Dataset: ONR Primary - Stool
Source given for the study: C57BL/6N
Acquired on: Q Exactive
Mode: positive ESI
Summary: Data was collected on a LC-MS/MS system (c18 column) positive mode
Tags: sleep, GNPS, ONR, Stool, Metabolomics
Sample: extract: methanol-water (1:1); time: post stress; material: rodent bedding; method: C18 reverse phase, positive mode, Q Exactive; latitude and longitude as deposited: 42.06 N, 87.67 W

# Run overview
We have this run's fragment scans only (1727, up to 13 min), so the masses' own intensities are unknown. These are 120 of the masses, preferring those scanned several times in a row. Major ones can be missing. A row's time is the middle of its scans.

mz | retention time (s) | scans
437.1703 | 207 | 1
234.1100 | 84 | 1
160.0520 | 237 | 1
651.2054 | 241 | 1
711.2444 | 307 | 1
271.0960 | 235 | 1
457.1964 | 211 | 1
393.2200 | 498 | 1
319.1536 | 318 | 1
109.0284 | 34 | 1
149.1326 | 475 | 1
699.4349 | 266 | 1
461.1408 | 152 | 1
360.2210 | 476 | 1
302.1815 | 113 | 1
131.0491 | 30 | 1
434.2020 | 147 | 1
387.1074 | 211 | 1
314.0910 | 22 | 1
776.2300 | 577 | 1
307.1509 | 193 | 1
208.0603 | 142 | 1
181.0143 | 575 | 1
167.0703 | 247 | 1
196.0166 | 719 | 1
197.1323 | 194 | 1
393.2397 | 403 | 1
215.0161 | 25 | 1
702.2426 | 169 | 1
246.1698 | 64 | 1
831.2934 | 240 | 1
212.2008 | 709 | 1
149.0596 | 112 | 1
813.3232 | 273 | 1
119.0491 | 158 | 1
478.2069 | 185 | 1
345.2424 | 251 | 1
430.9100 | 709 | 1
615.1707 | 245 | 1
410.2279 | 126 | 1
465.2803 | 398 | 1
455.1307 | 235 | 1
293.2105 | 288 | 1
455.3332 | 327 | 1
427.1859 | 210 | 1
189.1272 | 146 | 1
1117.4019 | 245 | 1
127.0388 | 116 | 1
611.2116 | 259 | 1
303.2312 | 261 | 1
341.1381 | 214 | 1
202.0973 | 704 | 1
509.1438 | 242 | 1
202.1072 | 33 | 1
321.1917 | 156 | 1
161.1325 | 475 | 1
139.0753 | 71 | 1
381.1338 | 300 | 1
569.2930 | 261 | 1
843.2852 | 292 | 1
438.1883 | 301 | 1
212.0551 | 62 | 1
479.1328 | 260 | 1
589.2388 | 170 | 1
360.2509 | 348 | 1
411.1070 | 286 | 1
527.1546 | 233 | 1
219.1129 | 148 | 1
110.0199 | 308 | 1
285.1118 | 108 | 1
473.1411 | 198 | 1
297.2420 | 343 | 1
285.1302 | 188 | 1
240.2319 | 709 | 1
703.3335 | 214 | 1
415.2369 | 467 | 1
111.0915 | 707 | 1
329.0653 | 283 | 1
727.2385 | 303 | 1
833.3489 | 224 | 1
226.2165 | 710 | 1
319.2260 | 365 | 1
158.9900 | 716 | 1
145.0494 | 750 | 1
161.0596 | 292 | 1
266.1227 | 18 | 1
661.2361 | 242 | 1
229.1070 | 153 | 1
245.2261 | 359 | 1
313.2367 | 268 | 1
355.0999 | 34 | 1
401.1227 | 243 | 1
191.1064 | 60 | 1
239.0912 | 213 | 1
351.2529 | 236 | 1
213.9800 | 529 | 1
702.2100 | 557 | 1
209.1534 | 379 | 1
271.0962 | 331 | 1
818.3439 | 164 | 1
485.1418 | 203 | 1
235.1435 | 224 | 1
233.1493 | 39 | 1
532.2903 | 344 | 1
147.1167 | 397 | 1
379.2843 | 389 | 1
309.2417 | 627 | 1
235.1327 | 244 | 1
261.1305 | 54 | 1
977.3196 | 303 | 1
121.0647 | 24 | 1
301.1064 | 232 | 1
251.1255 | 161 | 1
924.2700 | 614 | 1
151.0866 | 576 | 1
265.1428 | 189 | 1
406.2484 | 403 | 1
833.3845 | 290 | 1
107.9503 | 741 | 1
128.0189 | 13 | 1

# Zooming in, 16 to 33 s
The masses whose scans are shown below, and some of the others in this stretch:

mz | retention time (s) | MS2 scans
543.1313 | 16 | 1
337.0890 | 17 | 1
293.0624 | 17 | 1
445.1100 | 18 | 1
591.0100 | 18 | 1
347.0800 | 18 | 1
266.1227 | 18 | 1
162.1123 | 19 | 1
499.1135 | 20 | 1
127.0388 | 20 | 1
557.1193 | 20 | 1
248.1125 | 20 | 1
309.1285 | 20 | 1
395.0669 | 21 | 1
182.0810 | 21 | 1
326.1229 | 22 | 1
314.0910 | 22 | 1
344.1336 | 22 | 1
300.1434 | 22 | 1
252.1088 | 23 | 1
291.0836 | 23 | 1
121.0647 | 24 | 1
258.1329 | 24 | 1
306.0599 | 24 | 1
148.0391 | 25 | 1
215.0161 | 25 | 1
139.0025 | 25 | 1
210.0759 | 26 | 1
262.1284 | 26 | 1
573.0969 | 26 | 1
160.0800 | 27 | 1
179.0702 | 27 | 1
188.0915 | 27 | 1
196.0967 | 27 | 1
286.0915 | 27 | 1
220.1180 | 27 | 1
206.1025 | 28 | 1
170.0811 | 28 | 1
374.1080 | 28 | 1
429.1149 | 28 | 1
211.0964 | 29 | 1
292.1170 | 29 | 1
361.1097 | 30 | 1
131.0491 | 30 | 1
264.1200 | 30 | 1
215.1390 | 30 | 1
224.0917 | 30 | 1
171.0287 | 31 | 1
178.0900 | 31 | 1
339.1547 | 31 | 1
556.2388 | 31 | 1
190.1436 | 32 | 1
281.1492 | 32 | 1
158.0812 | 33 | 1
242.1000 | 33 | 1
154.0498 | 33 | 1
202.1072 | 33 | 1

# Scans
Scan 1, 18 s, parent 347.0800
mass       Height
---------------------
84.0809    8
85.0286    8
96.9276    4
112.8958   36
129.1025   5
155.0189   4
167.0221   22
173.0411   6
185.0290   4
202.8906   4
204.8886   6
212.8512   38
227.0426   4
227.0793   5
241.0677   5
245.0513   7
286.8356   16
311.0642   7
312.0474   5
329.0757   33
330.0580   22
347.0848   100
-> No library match. No confident formula. By mass alone: 129.1025 C6H13N2O+, 85.0286 C4H5O2+, 84.0809 C5H10N+. Often a marker: 84.0809 (lysine or pipecolate immonium); isomers are possible.

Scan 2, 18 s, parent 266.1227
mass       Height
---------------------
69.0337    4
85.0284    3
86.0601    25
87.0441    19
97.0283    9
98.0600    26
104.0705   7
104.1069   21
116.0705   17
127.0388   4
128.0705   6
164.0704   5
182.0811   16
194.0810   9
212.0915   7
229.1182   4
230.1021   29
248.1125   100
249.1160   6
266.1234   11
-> Fragment formulas: 248.1125 C10H18NO6+, 230.1021 C10H16NO5+, 98.0600 C5H8NO+, 86.0601 C4H8NO+. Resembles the [M+H]+ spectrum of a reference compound (O=CC(NCC(O)C(O)CO)C(O)C(O)C(O)CO, m/z 284.1340); the precursor differs by -H2O. That gives C10H20NO7+. The formula is firmer than the structure.

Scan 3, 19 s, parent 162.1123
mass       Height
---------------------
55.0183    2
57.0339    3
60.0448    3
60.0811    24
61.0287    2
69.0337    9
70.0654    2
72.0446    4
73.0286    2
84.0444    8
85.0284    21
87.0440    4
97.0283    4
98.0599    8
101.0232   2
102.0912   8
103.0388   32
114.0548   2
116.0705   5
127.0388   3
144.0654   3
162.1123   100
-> Peaks explained: 103.0388 C4H7O3+, 60.0811 C3H10N+. Ion formula C7H16NO3+; adduct and structure open.

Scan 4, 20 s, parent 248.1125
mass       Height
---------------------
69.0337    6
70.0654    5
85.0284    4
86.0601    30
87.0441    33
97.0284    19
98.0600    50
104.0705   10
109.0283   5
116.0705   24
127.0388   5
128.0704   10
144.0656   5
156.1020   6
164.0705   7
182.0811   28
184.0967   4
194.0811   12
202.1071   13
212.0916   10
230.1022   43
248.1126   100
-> Ion formula C10H18NO6+; adduct and structure open.

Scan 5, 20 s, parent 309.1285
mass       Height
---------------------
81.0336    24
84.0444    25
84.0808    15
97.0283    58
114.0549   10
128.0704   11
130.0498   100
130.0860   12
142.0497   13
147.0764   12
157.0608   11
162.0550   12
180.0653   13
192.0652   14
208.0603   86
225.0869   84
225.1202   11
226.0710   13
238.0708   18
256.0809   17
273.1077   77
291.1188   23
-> Peaks explained: 208.0603 C10H10NO4+, 130.0498 C5H8NO3+. Likely formula C11H20N2O8 ([M+H]+, ion C11H21N2O8+). Likely class: Carboxylic acids and derivatives.
Candidates for C11H20N2O8 [M+H]+, with the chance of each:
  NC(=O)CCC(NCC(=O)C(O)C(O)C(O)CO)C(=O)O: 0.45
  NC(=O)CCC(NC(C=O)C(O)C(O)C(O)CO)C(=O)O (in silico): 0.03
  none of these: 0.52

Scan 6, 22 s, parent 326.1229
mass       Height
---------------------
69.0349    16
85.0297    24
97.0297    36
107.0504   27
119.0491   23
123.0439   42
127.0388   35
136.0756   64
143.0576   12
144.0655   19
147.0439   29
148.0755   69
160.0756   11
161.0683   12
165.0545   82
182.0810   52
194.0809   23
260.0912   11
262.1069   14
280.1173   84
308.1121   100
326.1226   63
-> Fragments: 308.1121 C15H18NO6+, 280.1173 C14H18NO5+. Ion formula C15H20NO7+; adduct and structure open. Likely class: Carboxylic acids and derivatives.

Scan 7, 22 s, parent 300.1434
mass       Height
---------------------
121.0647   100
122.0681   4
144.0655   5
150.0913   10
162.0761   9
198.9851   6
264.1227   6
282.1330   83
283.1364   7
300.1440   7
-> Likely formula C14H21NO6 ([M+H]+, ion C14H22NO6+).
Candidates for C14H21NO6 [M+H]+, with the chance of each:
  Oc1ccc(CCNCC2(O)OCC(O)C(O)C2O)cc1 (in silico): 0.06
  OCC1OC(O)(CNCCc2ccc(O)cc2)C(O)C1O (in silico): 0.05
  none of these: 0.89

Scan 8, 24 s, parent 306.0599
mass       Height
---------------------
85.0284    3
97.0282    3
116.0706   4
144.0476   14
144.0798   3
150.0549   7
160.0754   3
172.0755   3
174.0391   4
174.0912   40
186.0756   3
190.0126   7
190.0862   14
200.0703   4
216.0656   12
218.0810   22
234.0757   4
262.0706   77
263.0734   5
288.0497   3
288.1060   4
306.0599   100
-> Assigned product ions: 262.0706 C13H12NO5+, 218.0810 C12H12NO3+, 216.0656 C12H10NO3+, 190.0862 C11H12NO2+, 174.0912 C11H12NO+, 150.0549 C8H8NO2+. Formula only (level 4): C14H11NO7, [M+H]+.

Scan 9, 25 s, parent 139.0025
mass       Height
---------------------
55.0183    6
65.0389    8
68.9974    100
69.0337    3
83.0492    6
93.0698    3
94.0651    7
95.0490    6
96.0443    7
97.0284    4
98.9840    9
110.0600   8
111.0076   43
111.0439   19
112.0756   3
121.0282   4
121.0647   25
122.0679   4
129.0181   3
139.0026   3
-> Fragment formulas: 111.0076 C5H3O3+, 68.9974 C3HO2+, 55.0183 C3H3O+. Ion formula C6H3O4+; adduct and structure open.
Candidates for C6H4O5 [M+H-H2O]+, with the chance of each:
  4-hydroxy-6-oxopyran-3-carboxylic acid, O=C(O)c1coc(=O)cc1O: 0.12
  2-hydroxy-6-oxopyran-4-carboxylic acid, O=C(O)c1cc(O)oc(=O)c1: 0.09
  4-hydroxy-6-oxopyran-2-carboxylic acid, O=C(O)c1cc(O)cc(=O)o1: 0.08
  none of these: 0.71

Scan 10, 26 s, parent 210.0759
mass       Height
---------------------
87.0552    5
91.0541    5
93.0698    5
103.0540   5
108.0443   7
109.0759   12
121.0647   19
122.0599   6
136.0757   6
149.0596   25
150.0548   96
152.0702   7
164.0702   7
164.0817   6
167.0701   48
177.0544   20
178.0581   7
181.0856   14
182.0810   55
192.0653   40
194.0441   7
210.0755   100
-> Likely formula C10H11NO4 ([M+H]+, ion C10H12NO4+).

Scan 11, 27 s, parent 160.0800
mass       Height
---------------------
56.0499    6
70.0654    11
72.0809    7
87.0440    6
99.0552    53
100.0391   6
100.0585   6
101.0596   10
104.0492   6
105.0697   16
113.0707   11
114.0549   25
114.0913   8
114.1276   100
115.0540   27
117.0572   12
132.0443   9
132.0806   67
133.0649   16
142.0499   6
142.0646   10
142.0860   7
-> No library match. No confident formula. By mass alone: 114.0913 C6H12NO+, 72.0809 C4H10N+, 70.0654 C4H8N+, 56.0499 C3H6N+.

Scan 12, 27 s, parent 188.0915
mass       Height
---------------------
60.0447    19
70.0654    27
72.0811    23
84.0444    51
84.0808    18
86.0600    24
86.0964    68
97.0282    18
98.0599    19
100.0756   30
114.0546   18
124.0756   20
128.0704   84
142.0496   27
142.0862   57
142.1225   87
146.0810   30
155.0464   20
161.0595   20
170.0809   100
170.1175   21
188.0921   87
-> Fragment formulas: 170.0809 C8H12NO3+, 128.0704 C6H10NO2+. Likely formula C8H13NO4 ([M+H]+, ion C8H14NO4+).

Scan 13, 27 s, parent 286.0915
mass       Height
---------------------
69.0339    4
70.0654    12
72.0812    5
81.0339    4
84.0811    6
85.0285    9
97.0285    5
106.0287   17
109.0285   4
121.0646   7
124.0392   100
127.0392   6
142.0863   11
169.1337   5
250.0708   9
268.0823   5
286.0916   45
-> Assigned ions: 142.0863 C7H12NO2+, 124.0392 C6H6NO2+, 106.0287 C6H4NO+, 70.0654 C4H8N+. Ion formula C12H16NO7+; adduct and structure open.

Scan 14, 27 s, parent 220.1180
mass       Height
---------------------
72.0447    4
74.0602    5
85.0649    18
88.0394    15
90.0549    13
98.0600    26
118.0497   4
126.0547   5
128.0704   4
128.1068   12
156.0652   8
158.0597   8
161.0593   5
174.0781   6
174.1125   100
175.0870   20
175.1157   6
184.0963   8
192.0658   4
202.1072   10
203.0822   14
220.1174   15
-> Assigned product ions: 174.1125 C8H16NO3+, 98.0600 C5H8NO+, 85.0649 C5H9O+. Likely formula C9H17NO5 ([M+H]+, ion C9H18NO5+).

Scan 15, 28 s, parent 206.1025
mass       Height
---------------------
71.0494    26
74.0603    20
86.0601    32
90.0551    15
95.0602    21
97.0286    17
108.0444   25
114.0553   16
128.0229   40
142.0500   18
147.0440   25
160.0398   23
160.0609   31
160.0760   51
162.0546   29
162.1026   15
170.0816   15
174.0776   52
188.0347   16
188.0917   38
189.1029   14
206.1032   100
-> Best ion formula, uncertain: C8H16NO5+. A better scan would help confirm this.

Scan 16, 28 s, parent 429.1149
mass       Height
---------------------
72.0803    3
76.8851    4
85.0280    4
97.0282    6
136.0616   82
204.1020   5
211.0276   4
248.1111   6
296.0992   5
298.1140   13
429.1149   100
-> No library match. No confident formula. By mass alone: 136.0616 C5H6N5+, 97.0282 C5H5O2+. Often a marker: 136.0616 (protonated adenine); isomers are possible.

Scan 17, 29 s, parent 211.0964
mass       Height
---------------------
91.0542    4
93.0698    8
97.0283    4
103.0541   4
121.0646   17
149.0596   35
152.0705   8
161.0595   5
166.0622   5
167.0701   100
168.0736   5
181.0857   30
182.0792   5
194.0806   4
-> Assigned ions: 181.0857 C10H13O3+, 167.0701 C9H11O3+, 161.0595 C10H9O2+, 149.0596 C9H9O2+, 121.0646 C8H9O+, 93.0698 C7H9+. Ion formula C11H15O4+; adduct and structure open.

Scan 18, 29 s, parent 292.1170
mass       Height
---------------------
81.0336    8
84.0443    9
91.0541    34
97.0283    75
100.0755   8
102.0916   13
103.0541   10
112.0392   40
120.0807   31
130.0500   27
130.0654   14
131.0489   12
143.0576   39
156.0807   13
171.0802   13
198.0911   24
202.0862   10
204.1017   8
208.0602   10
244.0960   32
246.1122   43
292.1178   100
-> Assigned ions: 246.1122 C14H16NO3+, 97.0283 C5H5O2+. Best ion formula, uncertain: C15H18NO5+.

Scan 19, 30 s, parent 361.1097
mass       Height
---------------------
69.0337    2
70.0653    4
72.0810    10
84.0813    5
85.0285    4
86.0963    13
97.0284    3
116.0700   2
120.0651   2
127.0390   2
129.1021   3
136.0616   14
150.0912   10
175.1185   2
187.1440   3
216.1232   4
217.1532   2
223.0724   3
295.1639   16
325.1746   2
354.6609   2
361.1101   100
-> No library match. No confident formula. By mass alone: 150.0912 C9H12NO+, 136.0616 C5H6N5+, 86.0963 C5H12N+, 85.0285 C4H5O2+, 72.0810 C4H10N+. Often a marker: 136.0616 (protonated adenine), 86.0963 (leucine or isoleucine immonium); isomers are possible.

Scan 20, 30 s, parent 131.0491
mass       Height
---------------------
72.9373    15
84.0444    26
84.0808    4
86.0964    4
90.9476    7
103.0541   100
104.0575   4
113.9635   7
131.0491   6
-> Ion formula C9H7O+; adduct and structure open.
Candidates for C9H8O2 [M+H-H2O]+, with the chance of each:
  Cinnamic acid, O=C(O)C=Cc1ccccc1: 0.14
  none of these: 0.86

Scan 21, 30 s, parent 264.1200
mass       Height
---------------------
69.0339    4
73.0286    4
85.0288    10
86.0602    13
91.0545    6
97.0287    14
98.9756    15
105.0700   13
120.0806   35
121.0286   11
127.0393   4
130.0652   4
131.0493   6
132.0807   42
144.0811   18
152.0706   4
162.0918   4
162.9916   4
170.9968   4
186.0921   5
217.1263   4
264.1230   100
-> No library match. No confident formula. By mass alone: 120.0806 C8H10N+, 105.0700 C8H9+, 97.0287 C5H5O2+, 86.0602 C4H8NO+, 85.0288 C4H5O2+. Often a marker: 120.0806 (phenylalanine immonium); isomers are possible.

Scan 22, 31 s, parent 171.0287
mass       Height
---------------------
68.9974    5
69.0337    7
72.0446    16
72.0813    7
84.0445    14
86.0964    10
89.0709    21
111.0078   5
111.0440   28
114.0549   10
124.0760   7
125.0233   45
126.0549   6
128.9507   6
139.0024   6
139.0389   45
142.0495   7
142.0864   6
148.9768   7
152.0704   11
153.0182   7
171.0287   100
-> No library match. No confident formula. Precursor loses H2O to 153.0182, CH4O to 139.0024, CH2O2 to 125.0233, C2H4O2 to 111.0078. By mass alone: 139.0389 C7H7O3+, 125.0233 C6H5O3+, 111.0440 C6H7O2+, 111.0078 C5H3O3+, 69.0337 C4H5O+.

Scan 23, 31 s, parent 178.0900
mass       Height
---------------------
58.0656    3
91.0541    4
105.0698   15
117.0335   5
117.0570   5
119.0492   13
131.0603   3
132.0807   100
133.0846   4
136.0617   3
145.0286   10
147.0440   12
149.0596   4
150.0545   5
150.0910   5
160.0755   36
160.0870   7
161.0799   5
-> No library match. No confident formula.

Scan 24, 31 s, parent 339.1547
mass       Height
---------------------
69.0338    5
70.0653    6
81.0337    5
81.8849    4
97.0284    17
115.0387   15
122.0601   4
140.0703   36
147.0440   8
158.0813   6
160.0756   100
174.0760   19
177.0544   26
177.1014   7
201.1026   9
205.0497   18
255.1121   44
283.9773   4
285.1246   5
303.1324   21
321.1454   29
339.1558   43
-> Assigned product ions: 255.1121 C15H15N2O2+, 160.0756 C10H10NO+, 140.0703 C7H10NO2+. Likely formula C16H22N2O6 ([M+H]+, ion C16H23N2O6+).
Candidates for C16H22N2O6 [M+H]+, with the chance of each:
  Desoxyfructo-serotonin, O=C(CNCCc1c[nH]c2ccc(O)cc12)C(O)C(O)C(O)CO: 0.19
  O=CC(NCCc1c[nH]c2ccc(O)cc12)C(O)C(O)C(O)CO (in silico): 0.12
  Oc1ccc2[nH]cc(CCNCC3(O)OCC(O)C(O)C3O)c2c1: 0.03
  none of these: 0.66

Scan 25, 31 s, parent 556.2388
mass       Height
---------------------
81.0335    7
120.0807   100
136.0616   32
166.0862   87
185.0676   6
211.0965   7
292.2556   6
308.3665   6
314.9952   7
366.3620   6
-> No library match. No confident formula. By mass alone: 136.0616 C5H6N5+, 120.0807 C8H10N+, 81.0335 C5H5O+. Often a marker: 136.0616 (protonated adenine), 120.0807 (phenylalanine immonium); isomers are possible.

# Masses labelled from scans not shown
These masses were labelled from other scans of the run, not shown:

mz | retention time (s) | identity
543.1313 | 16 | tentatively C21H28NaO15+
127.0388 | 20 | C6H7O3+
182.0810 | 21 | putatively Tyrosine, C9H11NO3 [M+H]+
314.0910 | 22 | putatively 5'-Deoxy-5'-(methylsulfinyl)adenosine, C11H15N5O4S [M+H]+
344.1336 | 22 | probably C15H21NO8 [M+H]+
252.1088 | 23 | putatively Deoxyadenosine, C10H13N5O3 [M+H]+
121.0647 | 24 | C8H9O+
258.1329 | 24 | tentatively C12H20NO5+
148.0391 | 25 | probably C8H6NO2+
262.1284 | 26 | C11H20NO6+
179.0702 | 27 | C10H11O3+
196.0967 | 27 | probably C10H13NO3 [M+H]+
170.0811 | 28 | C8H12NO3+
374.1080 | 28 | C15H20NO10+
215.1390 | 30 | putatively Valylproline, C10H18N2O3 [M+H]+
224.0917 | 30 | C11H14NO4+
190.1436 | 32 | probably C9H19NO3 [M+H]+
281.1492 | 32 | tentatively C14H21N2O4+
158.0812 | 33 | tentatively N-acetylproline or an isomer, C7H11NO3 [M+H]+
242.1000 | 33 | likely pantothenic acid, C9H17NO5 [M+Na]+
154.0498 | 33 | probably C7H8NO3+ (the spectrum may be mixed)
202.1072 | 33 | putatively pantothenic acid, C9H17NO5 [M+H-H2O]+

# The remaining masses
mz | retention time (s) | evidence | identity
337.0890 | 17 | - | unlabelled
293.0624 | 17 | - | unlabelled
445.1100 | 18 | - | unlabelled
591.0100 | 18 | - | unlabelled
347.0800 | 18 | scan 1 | unlabelled
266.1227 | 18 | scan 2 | C10H20NO7+
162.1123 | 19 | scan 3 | C7H16NO3+
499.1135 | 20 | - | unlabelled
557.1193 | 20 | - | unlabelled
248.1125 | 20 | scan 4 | C10H18NO6+
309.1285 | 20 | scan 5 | probably C11H20N2O8 [M+H]+
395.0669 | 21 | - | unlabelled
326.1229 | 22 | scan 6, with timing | probably [M+H-H2O]+ of the molecule that gives 344.1336 (C15H21NO8)
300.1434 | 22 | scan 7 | probably C14H21NO6 [M+H]+
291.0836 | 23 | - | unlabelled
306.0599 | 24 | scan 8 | probably C14H11NO7 [M+H]+
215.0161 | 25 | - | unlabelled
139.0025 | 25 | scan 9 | C6H3O4+
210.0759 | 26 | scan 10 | probably C10H11NO4 [M+H]+
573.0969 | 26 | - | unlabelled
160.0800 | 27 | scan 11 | unlabelled
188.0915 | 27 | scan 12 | probably C8H13NO4 [M+H]+
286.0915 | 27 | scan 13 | C12H16NO7+
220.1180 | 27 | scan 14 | probably C9H17NO5 [M+H]+
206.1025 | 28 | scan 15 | tentatively C8H16NO5+
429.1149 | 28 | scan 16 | unlabelled
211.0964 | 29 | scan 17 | C11H15O4+
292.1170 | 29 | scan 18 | tentatively C15H18NO5+
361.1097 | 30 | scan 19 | unlabelled
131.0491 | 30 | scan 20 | C9H7O+
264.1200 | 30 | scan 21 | unlabelled
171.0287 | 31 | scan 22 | unlabelled
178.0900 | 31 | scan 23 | unlabelled
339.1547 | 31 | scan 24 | probably C16H22N2O6 [M+H]+
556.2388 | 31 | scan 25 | unlabelled

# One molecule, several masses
- At 22 s, 2 masses probably come from one molecule, C15H21NO8: 344.1336 [M+H]+ and 326.1229 [M+H-H2O]+.